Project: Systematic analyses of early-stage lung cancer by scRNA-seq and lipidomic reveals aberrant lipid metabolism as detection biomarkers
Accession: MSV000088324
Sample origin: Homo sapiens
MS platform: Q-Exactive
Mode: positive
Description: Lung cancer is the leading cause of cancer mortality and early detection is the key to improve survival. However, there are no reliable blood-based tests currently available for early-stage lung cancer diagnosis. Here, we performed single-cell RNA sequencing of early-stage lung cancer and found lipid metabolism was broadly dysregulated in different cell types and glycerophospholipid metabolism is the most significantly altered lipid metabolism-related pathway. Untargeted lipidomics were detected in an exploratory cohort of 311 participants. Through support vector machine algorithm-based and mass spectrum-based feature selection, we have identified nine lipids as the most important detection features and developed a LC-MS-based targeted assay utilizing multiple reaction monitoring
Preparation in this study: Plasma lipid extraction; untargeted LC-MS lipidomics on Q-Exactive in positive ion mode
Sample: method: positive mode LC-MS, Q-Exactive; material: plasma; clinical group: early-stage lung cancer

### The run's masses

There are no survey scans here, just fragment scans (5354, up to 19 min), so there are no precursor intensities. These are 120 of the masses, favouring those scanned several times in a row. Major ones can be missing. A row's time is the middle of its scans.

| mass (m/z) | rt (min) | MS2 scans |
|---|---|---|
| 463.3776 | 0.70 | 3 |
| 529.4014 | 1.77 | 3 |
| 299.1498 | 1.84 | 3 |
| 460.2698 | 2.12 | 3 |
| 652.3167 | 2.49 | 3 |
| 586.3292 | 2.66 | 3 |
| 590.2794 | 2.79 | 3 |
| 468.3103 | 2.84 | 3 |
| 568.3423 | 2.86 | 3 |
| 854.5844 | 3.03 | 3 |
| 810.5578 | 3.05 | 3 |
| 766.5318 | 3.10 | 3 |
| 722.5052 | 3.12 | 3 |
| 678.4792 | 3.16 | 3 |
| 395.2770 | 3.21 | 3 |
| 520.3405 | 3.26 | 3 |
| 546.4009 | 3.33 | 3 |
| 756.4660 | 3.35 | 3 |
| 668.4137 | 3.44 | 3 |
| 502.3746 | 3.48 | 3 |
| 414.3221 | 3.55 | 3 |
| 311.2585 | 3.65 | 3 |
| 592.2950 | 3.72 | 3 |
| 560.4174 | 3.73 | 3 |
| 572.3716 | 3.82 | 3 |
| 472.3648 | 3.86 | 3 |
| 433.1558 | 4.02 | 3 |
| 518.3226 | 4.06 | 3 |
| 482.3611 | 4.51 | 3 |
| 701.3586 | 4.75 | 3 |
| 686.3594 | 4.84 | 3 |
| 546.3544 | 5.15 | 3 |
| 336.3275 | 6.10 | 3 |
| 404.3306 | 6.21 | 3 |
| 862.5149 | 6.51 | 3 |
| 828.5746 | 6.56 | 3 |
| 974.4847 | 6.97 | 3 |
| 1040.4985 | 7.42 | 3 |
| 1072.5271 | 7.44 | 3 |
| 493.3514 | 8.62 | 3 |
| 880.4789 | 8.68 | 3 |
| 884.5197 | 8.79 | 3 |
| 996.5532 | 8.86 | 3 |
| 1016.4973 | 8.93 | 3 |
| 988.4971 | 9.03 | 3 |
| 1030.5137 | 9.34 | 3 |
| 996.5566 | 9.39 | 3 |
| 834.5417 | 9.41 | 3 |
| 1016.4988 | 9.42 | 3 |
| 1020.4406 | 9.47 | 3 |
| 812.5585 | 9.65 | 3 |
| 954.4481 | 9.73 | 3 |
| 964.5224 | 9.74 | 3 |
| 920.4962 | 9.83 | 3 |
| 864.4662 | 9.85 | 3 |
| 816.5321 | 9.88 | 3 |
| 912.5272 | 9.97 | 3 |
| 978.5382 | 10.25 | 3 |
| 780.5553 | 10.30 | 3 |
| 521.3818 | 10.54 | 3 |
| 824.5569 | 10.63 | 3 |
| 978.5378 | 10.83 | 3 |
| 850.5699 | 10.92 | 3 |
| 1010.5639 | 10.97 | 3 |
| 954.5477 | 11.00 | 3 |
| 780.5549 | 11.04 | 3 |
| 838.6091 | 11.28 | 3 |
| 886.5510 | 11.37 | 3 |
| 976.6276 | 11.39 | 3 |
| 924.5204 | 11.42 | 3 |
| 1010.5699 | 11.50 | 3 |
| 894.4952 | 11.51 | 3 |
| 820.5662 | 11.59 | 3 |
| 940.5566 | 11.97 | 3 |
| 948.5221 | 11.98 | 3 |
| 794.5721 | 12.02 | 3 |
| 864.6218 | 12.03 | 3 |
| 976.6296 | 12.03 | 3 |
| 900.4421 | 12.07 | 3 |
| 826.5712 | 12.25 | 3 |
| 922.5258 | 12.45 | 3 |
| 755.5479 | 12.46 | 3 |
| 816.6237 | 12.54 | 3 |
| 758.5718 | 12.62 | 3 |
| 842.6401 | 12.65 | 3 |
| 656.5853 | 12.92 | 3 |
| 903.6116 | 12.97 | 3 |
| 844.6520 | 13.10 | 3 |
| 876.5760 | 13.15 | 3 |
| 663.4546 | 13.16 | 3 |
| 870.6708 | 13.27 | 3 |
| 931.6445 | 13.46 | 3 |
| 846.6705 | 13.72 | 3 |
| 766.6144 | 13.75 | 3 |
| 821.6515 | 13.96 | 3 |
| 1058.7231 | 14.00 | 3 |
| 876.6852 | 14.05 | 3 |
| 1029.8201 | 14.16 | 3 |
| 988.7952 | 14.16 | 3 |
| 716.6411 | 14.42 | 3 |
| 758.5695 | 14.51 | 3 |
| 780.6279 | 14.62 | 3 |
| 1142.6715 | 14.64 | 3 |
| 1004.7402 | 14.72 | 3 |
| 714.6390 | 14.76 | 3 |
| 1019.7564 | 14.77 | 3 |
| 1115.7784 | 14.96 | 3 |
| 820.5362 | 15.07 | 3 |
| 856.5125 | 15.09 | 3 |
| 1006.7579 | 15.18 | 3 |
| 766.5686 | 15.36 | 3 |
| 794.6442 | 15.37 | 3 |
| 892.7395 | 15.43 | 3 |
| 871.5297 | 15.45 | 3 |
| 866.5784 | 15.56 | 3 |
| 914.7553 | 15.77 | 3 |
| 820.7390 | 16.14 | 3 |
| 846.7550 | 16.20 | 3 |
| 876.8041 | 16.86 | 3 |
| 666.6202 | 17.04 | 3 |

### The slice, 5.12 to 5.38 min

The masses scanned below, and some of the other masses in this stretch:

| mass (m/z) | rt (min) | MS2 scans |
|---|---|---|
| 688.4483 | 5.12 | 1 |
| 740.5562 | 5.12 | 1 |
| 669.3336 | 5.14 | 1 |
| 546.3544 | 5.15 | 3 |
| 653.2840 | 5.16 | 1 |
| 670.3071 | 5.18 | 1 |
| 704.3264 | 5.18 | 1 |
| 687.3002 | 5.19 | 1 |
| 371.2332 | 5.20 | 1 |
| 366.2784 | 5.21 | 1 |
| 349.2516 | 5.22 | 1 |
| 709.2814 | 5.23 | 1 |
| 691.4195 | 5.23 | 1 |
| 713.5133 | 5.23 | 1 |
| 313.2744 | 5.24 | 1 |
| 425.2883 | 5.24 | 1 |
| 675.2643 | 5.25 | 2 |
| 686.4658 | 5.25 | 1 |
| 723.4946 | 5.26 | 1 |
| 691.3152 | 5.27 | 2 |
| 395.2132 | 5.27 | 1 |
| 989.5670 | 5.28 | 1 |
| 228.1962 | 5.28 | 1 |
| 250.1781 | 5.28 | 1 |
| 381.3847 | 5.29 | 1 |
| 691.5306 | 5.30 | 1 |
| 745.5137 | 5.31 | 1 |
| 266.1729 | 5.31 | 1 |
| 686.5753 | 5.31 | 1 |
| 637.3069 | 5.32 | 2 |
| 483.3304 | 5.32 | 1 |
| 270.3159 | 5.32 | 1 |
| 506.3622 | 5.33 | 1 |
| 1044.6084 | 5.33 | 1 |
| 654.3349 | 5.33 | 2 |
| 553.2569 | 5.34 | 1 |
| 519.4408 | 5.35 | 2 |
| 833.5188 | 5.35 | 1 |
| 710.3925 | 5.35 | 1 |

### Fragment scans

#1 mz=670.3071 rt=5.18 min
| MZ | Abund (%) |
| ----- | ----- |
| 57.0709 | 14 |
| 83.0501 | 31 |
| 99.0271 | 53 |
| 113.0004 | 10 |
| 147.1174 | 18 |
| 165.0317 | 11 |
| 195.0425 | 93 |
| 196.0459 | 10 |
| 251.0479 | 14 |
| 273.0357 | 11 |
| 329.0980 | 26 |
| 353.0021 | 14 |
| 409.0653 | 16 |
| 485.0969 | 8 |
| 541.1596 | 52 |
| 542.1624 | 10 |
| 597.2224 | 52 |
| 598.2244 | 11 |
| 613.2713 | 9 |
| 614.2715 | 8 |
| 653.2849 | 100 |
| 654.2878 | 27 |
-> Neutral losses: NH3 to 653.2849. By mass alone: 147.1174 C11H15+, 57.0709 C4H9+.

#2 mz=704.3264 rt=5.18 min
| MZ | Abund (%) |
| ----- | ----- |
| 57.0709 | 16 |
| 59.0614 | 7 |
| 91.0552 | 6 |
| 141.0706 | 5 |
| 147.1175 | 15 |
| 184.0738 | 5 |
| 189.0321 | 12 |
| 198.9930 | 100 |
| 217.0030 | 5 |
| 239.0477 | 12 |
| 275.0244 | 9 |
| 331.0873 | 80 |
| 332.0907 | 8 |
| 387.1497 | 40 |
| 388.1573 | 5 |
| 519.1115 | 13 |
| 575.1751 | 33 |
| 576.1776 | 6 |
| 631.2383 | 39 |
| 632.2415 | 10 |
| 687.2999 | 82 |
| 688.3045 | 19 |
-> Neutral losses: NH3 to 687.2999. By mass alone: 147.1175 C11H15+, 141.0706 C11H9+, 91.0552 C7H7+, 59.0614 C2H7N2+, 57.0709 C4H9+.

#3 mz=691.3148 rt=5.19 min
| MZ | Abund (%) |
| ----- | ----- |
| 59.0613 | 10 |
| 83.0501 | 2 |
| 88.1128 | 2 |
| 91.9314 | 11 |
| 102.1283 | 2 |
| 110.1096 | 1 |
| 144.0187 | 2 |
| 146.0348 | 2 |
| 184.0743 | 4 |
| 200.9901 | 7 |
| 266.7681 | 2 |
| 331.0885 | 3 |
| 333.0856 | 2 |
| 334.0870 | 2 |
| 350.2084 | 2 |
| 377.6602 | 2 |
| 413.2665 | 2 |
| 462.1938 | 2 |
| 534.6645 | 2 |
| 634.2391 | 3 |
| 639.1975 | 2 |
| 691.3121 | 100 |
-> By mass alone: 102.1283 C6H16N+, 88.1128 C5H14N+, 59.0613 C2H7N2+.

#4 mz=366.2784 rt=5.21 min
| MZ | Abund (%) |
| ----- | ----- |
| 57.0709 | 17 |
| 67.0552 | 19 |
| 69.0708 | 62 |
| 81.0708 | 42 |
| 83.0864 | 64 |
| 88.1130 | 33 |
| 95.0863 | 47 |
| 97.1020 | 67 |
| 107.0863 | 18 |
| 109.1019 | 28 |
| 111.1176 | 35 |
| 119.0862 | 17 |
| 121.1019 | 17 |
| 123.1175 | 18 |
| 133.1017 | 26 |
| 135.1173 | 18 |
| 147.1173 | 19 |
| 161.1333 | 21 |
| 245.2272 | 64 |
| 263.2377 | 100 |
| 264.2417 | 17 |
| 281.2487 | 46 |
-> Composition C19H41ClNO3+; not identified further. This ion alone may not settle the call.
Fragment ions: 161.1333 = C12H17+; 147.1173 = C11H15+; 135.1173 = C10H15+; 133.1017 = C10H13+; 123.1175 = C9H15+; 121.1019 = C9H13+; 119.0862 = C9H11+; 111.1176 = C8H15+; 109.1019 = C8H13+; 107.0863 = C8H11+; 97.1020 = C7H13+; 95.0863 = C7H11+; 83.0864 = C6H11+; 81.0708 = C6H9+; 69.0708 = C5H9+; 67.0552 = C5H7+; 57.0709 = C4H9+

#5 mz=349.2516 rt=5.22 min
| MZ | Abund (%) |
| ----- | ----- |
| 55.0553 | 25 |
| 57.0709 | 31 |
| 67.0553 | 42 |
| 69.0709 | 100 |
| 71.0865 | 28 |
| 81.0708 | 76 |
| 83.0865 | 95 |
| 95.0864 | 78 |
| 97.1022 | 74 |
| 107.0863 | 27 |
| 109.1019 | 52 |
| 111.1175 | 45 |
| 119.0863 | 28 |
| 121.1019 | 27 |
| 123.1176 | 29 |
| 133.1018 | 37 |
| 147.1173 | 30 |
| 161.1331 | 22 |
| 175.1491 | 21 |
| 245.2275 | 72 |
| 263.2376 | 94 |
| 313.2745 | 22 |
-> Likely formula C19H37ClO3 ([M+H]+, ion C19H38ClO3+). This ion alone may not settle the call.
Fragment ions: 313.2745 = C19H37O3+ (HCl lost); 263.2376 = C18H31O+; 245.2275 = C18H29+; 175.1491 = C13H19+; 161.1331 = C12H17+; 147.1173 = C11H15+; 133.1018 = C10H13+; 123.1176 = C9H15+; 121.1019 = C9H13+; 119.0863 = C9H11+; 111.1175 = C8H15+; 109.1019 = C8H13+; 107.0863 = C8H11+; 97.1022 = C7H13+; 95.0864 = C7H11+; 83.0865 = C6H11+; 81.0708 = C6H9+; 71.0865 = C5H11+; 69.0709 = C5H9+; 67.0553 = C5H7+; 57.0709 = C4H9+; 55.0553 = C4H7+

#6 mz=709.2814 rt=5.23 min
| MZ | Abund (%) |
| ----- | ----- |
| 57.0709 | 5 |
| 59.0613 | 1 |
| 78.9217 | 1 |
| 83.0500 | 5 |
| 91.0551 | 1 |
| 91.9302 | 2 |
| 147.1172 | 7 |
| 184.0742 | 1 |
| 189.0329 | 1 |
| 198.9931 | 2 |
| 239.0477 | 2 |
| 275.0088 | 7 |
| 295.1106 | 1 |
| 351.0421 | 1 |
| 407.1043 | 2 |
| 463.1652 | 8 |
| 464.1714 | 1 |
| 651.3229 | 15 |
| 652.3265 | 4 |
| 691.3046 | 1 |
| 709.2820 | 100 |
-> By mass alone: 59.0613 C2H7N2+, 57.0709 C4H9+.

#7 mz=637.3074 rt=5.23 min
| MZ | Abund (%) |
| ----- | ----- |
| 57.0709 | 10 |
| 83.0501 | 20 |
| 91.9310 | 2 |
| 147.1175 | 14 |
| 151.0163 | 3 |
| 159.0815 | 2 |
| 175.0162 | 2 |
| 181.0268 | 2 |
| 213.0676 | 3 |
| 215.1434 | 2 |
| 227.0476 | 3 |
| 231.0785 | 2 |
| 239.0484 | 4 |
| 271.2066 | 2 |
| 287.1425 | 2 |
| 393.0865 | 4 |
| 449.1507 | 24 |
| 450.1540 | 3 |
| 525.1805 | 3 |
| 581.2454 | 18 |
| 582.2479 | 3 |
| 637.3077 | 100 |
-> Tentative composition C33H51O8P2+.
Fragment ions: 637.3077 = C33H51O8P2+ (precursor); 581.2454 = C29H43O8P2+ (C4H8 lost); 525.1805 = C25H35O8P2+; 449.1507 = C19H31O8P2+; 393.0865 = C15H23O8P2+; 287.1425 = C14H24O4P+; 271.2066 = C19H27O+; 239.0484 = C11H12O4P+; 231.0785 = C10H16O4P+; 227.0476 = C10H12O4P+; 215.1434 = C15H19O+; 213.0676 = C10H14O3P+; 181.0268 = C5H10O5P+; 175.0162 = C6H8O4P+; 159.0815 = C11H11O+; 151.0163 = C4H8O4P+; 147.1175 = C11H15+; 83.0501 = C5H7O+; 57.0709 = C4H9+

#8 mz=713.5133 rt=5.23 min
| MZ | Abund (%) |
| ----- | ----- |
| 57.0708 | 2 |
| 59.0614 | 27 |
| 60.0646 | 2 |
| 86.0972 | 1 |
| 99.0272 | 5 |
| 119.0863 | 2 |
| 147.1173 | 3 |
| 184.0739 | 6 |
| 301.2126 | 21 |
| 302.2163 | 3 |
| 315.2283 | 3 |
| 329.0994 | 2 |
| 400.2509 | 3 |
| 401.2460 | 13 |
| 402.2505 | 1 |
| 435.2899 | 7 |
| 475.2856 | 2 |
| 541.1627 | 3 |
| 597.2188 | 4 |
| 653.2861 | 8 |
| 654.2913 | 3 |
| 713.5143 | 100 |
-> By mass alone: 147.1173 C11H15+, 119.0863 C9H11+, 59.0614 C2H7N2+, 57.0708 C4H9+.

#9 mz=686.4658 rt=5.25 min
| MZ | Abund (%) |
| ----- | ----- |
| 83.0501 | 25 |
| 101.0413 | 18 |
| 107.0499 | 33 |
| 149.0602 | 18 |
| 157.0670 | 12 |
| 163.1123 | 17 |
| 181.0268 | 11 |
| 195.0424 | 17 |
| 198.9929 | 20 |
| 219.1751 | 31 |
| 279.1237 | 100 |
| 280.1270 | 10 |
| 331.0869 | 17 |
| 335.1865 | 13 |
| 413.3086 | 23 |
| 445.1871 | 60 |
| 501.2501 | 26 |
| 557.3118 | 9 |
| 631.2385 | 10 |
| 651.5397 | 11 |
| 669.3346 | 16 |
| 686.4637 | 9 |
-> Likely formula C40H60O8 ([M+NH4]+, ion C40H64NO8+). Class: Benzene and substituted derivatives. A better scan would help confirm this.
Fragment ions: 686.4637 = C40H64NO8+ (precursor); 557.3118 = C32H45O8+; 501.2501 = C28H37O8+; 445.1871 = C24H29O8+; 413.3086 = C27H41O3+; 335.1865 = C19H27O5+; 279.1237 = C15H19O5+; 219.1751 = C15H23O+; 163.1123 = C11H15O+; 157.0670 = C11H9O+; 149.0602 = C9H9O2+; 107.0499 = C7H7O+; 83.0501 = C5H7O+
Chance of each structure for C40H60O8 [M+NH4]+: CC(C)(C)c1cc(CCC(=O)OCC2(COC(=O)CCc3cc(C(C)(C)C)c(O)c(C(C)(C)C)c3)COCOC2)cc(C(C)(C)C)c1O (in silico) 16%; CC(COC=O)(COC(=O)CCc1cc(C(C)(C)C)c(O)c(C(C)(C)C)c1)COC(=O)CCc1cc(C(C)(C)C)c(O)c(C(C)(C)C)c1 3%; none of these 81%

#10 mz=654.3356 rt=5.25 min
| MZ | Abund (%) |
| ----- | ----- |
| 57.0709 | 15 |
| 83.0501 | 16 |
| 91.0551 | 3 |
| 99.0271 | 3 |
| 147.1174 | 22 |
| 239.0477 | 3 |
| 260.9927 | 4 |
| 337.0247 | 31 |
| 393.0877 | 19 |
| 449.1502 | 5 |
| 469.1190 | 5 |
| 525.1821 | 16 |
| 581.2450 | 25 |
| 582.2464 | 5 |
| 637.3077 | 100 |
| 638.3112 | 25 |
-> [M+NH4]+ of C33H50O8P2; best candidate, uncertain: CC(C)(C)c1ccc(OP2(=O)OCC3(CO2)COP(=O)(Oc2ccc(C(C)(C)C)cc2C(C)(C)C)OC3)c(C(C)(C)C)c1.
Fragment ions: 637.3077 = C33H51O8P2+ (NH3 lost); 581.2450 = C29H43O8P2+ (C4H11N lost); 525.1821 = C25H35O8P2+; 469.1190 = C21H27O8P2+; 449.1502 = C19H31O8P2+; 393.0877 = C15H23O8P2+; 147.1174 = C11H15+; 83.0501 = C5H7O+; 57.0709 = C4H9+
Chance of each structure for C33H50O8P2 [M+NH4]+: CC(C)(C)c1ccc(OP2(=O)OCC3(CO2)COP(=O)(Oc2ccc(C(C)(C)C)cc2C(C)(C)C)OC3)c(C(C)(C)C)c1 61%; none of these 39%

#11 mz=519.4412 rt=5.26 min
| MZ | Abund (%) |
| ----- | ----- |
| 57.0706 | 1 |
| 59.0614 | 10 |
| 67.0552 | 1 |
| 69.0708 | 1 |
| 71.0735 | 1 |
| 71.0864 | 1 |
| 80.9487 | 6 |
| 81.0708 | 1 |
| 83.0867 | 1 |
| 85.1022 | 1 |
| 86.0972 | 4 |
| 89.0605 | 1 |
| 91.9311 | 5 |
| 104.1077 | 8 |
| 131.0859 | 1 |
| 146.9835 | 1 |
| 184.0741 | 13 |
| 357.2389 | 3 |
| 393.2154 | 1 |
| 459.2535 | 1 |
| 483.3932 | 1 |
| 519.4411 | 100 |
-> By mass alone: 104.1077 C5H14NO+, 89.0605 C4H9O2+, 86.0972 C5H12N+, 85.1022 C6H13+, 83.0867 C6H11+, 81.0708 C6H9+, 71.0864 C5H11+, 69.0708 C5H9+, 67.0552 C5H7+, 59.0614 C2H7N2+, 57.0706 C4H9+. Commonly read as 104.1077 (choline), though other structures fit.

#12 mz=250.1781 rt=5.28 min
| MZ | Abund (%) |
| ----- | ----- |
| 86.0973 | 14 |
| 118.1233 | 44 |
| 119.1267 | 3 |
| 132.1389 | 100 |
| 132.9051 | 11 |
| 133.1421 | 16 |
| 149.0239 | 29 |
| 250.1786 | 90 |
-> Likely formula C13H25NO2 ([M+Na]+, ion C13H25NNaO2+). This ion alone may not settle the call.
Fragment ions: 250.1786 = C13H25NNaO2+ (precursor); 132.1389 = C7H18NO+; 118.1233 = C6H16NO+; 86.0973 = C5H12N+

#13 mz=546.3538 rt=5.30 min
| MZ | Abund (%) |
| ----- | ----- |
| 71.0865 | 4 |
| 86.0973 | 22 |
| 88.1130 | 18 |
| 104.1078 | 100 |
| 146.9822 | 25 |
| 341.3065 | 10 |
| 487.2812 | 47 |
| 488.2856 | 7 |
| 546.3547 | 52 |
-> Likely formula C26H54NO7P ([M+Na]+, ion C26H54NNaO7P+). Class: Glycerophospholipids.
Fragment ions: 546.3547 = C26H54NNaO7P+ (precursor); 487.2812 = C23H45NaO7P+ (C3H9N lost); 341.3065 = C21H41O3+; 146.9822 = C2H5NaO4P+; 104.1078 = C5H14NO+; 88.1130 = C5H14N+; 86.0973 = C5H12N+; 71.0865 = C5H11+

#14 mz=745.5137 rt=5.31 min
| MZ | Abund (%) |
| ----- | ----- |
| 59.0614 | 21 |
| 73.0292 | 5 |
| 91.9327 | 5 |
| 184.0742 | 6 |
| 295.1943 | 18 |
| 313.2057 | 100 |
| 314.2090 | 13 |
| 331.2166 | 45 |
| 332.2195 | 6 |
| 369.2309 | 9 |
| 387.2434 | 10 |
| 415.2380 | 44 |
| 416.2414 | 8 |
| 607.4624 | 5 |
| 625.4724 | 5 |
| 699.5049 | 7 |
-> By mass alone: 73.0292 C3H5O2+, 59.0614 C2H7N2+. Tentative formulas, best first: C41H69N4O8+ 0.16.

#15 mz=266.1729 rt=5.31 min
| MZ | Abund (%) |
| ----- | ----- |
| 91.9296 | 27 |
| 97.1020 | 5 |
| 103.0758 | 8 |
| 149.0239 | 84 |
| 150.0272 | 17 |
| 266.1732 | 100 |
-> Composition C13H25NNaO3+; not identified further. This ion alone may not settle the call. Much of the strong signal is not assigned to this ion.

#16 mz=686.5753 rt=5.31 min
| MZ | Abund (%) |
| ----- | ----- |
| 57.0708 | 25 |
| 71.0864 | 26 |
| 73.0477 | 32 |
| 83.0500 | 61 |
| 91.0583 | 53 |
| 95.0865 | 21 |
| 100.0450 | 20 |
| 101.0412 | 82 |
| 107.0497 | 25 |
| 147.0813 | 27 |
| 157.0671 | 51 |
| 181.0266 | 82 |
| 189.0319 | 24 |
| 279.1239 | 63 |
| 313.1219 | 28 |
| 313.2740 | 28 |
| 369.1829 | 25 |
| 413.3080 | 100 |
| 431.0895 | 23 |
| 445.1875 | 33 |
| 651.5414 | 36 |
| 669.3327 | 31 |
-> Lipid: DG 16:0_24:6 (C43H72O5, [M+NH4]+). Double-bond positions are not determined.
Fragment ions: 651.5414 = C43H71O4+ (H2O + NH3 lost); 413.3080 = C27H41O3+; 313.2740 = C19H37O3+; 279.1239 = C15H19O5+; 157.0671 = C11H9O+; 147.0813 = C10H11O+; 107.0497 = C7H7O+; 95.0865 = C7H11+; 83.0500 = C5H7O+; 71.0864 = C5H11+; 57.0708 = C4H9+

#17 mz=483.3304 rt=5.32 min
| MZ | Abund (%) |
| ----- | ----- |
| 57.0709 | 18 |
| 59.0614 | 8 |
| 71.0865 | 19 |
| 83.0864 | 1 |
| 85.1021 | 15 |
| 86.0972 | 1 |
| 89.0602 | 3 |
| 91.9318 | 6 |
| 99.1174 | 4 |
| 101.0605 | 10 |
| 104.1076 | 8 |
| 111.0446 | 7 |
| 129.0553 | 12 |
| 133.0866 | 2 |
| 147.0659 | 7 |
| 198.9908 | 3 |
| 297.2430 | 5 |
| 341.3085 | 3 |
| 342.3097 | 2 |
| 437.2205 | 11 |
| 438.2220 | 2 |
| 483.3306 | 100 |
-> By mass alone: 104.1076 C5H14NO+, 99.1174 C7H15+, 89.0602 C4H9O2+, 86.0972 C5H12N+, 85.1021 C6H13+, 83.0864 C6H11+, 71.0865 C5H11+, 59.0614 C2H7N2+, 57.0709 C4H9+. Commonly read as 104.1076 (choline), 89.0602 (polyethylene glycol unit), though other structures fit.

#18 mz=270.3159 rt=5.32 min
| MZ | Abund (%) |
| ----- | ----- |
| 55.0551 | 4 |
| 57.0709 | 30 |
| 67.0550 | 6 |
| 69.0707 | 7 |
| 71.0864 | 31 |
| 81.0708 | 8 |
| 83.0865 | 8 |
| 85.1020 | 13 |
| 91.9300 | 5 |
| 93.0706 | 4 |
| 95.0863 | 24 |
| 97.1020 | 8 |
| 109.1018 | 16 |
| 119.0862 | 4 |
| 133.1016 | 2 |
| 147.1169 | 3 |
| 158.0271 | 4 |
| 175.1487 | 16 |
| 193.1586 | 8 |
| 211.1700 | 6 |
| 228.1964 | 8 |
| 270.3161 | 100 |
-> Composition C18H40N+; not identified further.

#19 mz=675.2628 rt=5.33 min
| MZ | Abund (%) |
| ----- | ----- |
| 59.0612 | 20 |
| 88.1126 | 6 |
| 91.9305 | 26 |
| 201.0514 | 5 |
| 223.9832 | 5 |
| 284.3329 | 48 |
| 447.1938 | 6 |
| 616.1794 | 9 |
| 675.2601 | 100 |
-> By mass alone: 88.1126 C5H14N+, 59.0612 C2H7N2+.

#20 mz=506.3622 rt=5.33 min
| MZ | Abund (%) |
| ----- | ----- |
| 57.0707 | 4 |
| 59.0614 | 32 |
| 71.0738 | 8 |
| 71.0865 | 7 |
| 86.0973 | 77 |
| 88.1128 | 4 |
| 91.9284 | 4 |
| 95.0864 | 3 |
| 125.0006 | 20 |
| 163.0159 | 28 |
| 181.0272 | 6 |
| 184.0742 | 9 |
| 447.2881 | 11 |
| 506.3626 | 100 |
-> Tentative composition C26H53NO6P+. A better scan would help confirm this.
Fragment ions: 506.3626 = C26H53NO6P+ (precursor); 447.2881 = C23H44O6P+ (C3H9N lost); 181.0272 = C5H10O5P+; 163.0159 = C5H8O4P+; 125.0006 = C2H6O4P+; 95.0864 = C7H11+; 88.1128 = C5H14N+; 86.0973 = C5H12N+; 71.0865 = C5H11+; 57.0707 = C4H9+

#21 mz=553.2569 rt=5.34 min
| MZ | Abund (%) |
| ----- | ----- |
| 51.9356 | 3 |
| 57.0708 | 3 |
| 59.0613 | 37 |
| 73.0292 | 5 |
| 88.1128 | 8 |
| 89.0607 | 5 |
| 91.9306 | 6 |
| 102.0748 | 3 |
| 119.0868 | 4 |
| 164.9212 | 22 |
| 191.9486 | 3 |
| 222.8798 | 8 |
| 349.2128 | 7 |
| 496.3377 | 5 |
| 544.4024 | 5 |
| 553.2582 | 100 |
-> By mass alone: 119.0868 C9H11+, 89.0607 C4H9O2+, 88.1128 C5H14N+, 73.0292 C3H5O2+, 59.0613 C2H7N2+, 57.0708 C4H9+.

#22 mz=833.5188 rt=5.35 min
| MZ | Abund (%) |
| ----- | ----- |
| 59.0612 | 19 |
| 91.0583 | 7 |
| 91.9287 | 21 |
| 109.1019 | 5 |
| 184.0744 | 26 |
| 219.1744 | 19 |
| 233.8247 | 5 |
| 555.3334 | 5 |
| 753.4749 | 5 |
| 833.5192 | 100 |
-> By mass alone: 109.1019 C8H13+, 59.0612 C2H7N2+.

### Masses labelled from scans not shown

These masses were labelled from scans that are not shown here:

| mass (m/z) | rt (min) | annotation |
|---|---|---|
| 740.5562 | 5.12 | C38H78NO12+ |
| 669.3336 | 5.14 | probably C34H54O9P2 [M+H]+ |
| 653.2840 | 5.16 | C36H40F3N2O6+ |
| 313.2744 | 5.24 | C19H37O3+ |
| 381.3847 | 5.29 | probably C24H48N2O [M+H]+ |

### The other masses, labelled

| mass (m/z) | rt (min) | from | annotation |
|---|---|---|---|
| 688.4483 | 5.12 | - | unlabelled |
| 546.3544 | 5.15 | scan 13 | probably C26H54NO7P [M+Na]+ |
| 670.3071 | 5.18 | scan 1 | unlabelled |
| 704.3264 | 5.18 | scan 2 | unlabelled |
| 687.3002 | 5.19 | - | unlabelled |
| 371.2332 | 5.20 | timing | probably [M+Na]+ of the molecule that gives 349.2516 (C19H37ClO3) |
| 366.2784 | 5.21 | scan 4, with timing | probably [M+NH4]+ of the molecule that gives 349.2516 (C19H37ClO3) |
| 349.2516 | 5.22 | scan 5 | probably C19H37ClO3 [M+H]+ |
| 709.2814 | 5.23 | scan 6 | unlabelled |
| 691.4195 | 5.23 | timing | probably [M+Na]+ of the molecule that gives 686.4658 (C40H60O8) |
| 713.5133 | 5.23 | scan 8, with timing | probably [M+2Na-H]+ of the molecule that gives 686.5753 (DG 16:0_24:6) |
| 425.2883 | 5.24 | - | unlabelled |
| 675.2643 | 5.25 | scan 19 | unlabelled |
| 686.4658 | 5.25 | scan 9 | probably C40H60O8 [M+NH4]+ |
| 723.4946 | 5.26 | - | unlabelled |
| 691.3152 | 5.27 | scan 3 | unlabelled |
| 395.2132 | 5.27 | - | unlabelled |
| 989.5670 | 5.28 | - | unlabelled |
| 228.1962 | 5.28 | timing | probably [M+H]+ of the molecule that gives 250.1781 (C13H25NO2) |
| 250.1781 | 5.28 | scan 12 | probably C13H25NO2 [M+Na]+ |
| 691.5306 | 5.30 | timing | probably [M+Na]+ of the molecule that gives 686.5753 (DG 16:0_24:6) |
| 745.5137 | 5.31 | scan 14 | unlabelled |
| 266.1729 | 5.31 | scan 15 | probably C13H25NNaO3+ (the spectrum may be mixed) |
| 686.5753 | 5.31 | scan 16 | DG 16:0_24:6, C43H72O5 [M+NH4]+ |
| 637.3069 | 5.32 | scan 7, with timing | probably [M+H]+ of the molecule that gives 654.3349 (C33H50O8P2), usually a lab contaminant |
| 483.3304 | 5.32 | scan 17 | unlabelled |
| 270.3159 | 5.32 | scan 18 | probably C18H40N+ |
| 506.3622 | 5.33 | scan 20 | tentatively C26H53NO6P+ |
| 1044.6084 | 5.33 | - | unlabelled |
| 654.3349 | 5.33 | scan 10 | tentatively CC(C)(C)c1ccc(OP2(=O)OCC3(CO2)COP(=O)(Oc2ccc(C(C)(C)C)cc2C(C)(C)C)OC3)c(C(C)(C)C)c1, C33H50O8P2 [M+NH4]+, usually a lab contaminant |
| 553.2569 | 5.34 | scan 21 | unlabelled |
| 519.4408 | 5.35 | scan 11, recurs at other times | unlabelled (perhaps background, or a peak's tail) |
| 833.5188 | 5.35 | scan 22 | unlabelled |
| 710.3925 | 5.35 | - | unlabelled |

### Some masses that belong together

- At 5.22 min, 3 masses probably come from one molecule, C19H37ClO3: 349.2516 [M+H]+, 371.2332 [M+Na]+ and 366.2784 [M+NH4]+.
- At 5.25 min, 2 masses probably come from one molecule, C40H60O8: 686.4658 [M+NH4]+ and 691.4195 [M+Na]+.
- At 5.28 min, 2 masses probably come from one molecule, C13H25NO2: 250.1781 [M+Na]+ and 228.1962 [M+H]+.
- At 5.31 min, 3 masses probably come from one molecule, DG 16:0_24:6 (C43H72O5): 686.5753 [M+NH4]+, 691.5306 [M+Na]+ and 713.5133 [M+2Na-H]+.
- At 5.33 min, 2 masses probably come from one molecule, tentatively CC(C)(C)c1ccc(OP2(=O)OCC3(CO2)COP(=O)(Oc2ccc(C(C)(C)C)cc2C(C)(C)C)OC3)c(C(C)(C)C)c1 (C33H50O8P2), usually a lab contaminant: 654.3349 [M+NH4]+ and 637.3069 [M+H]+.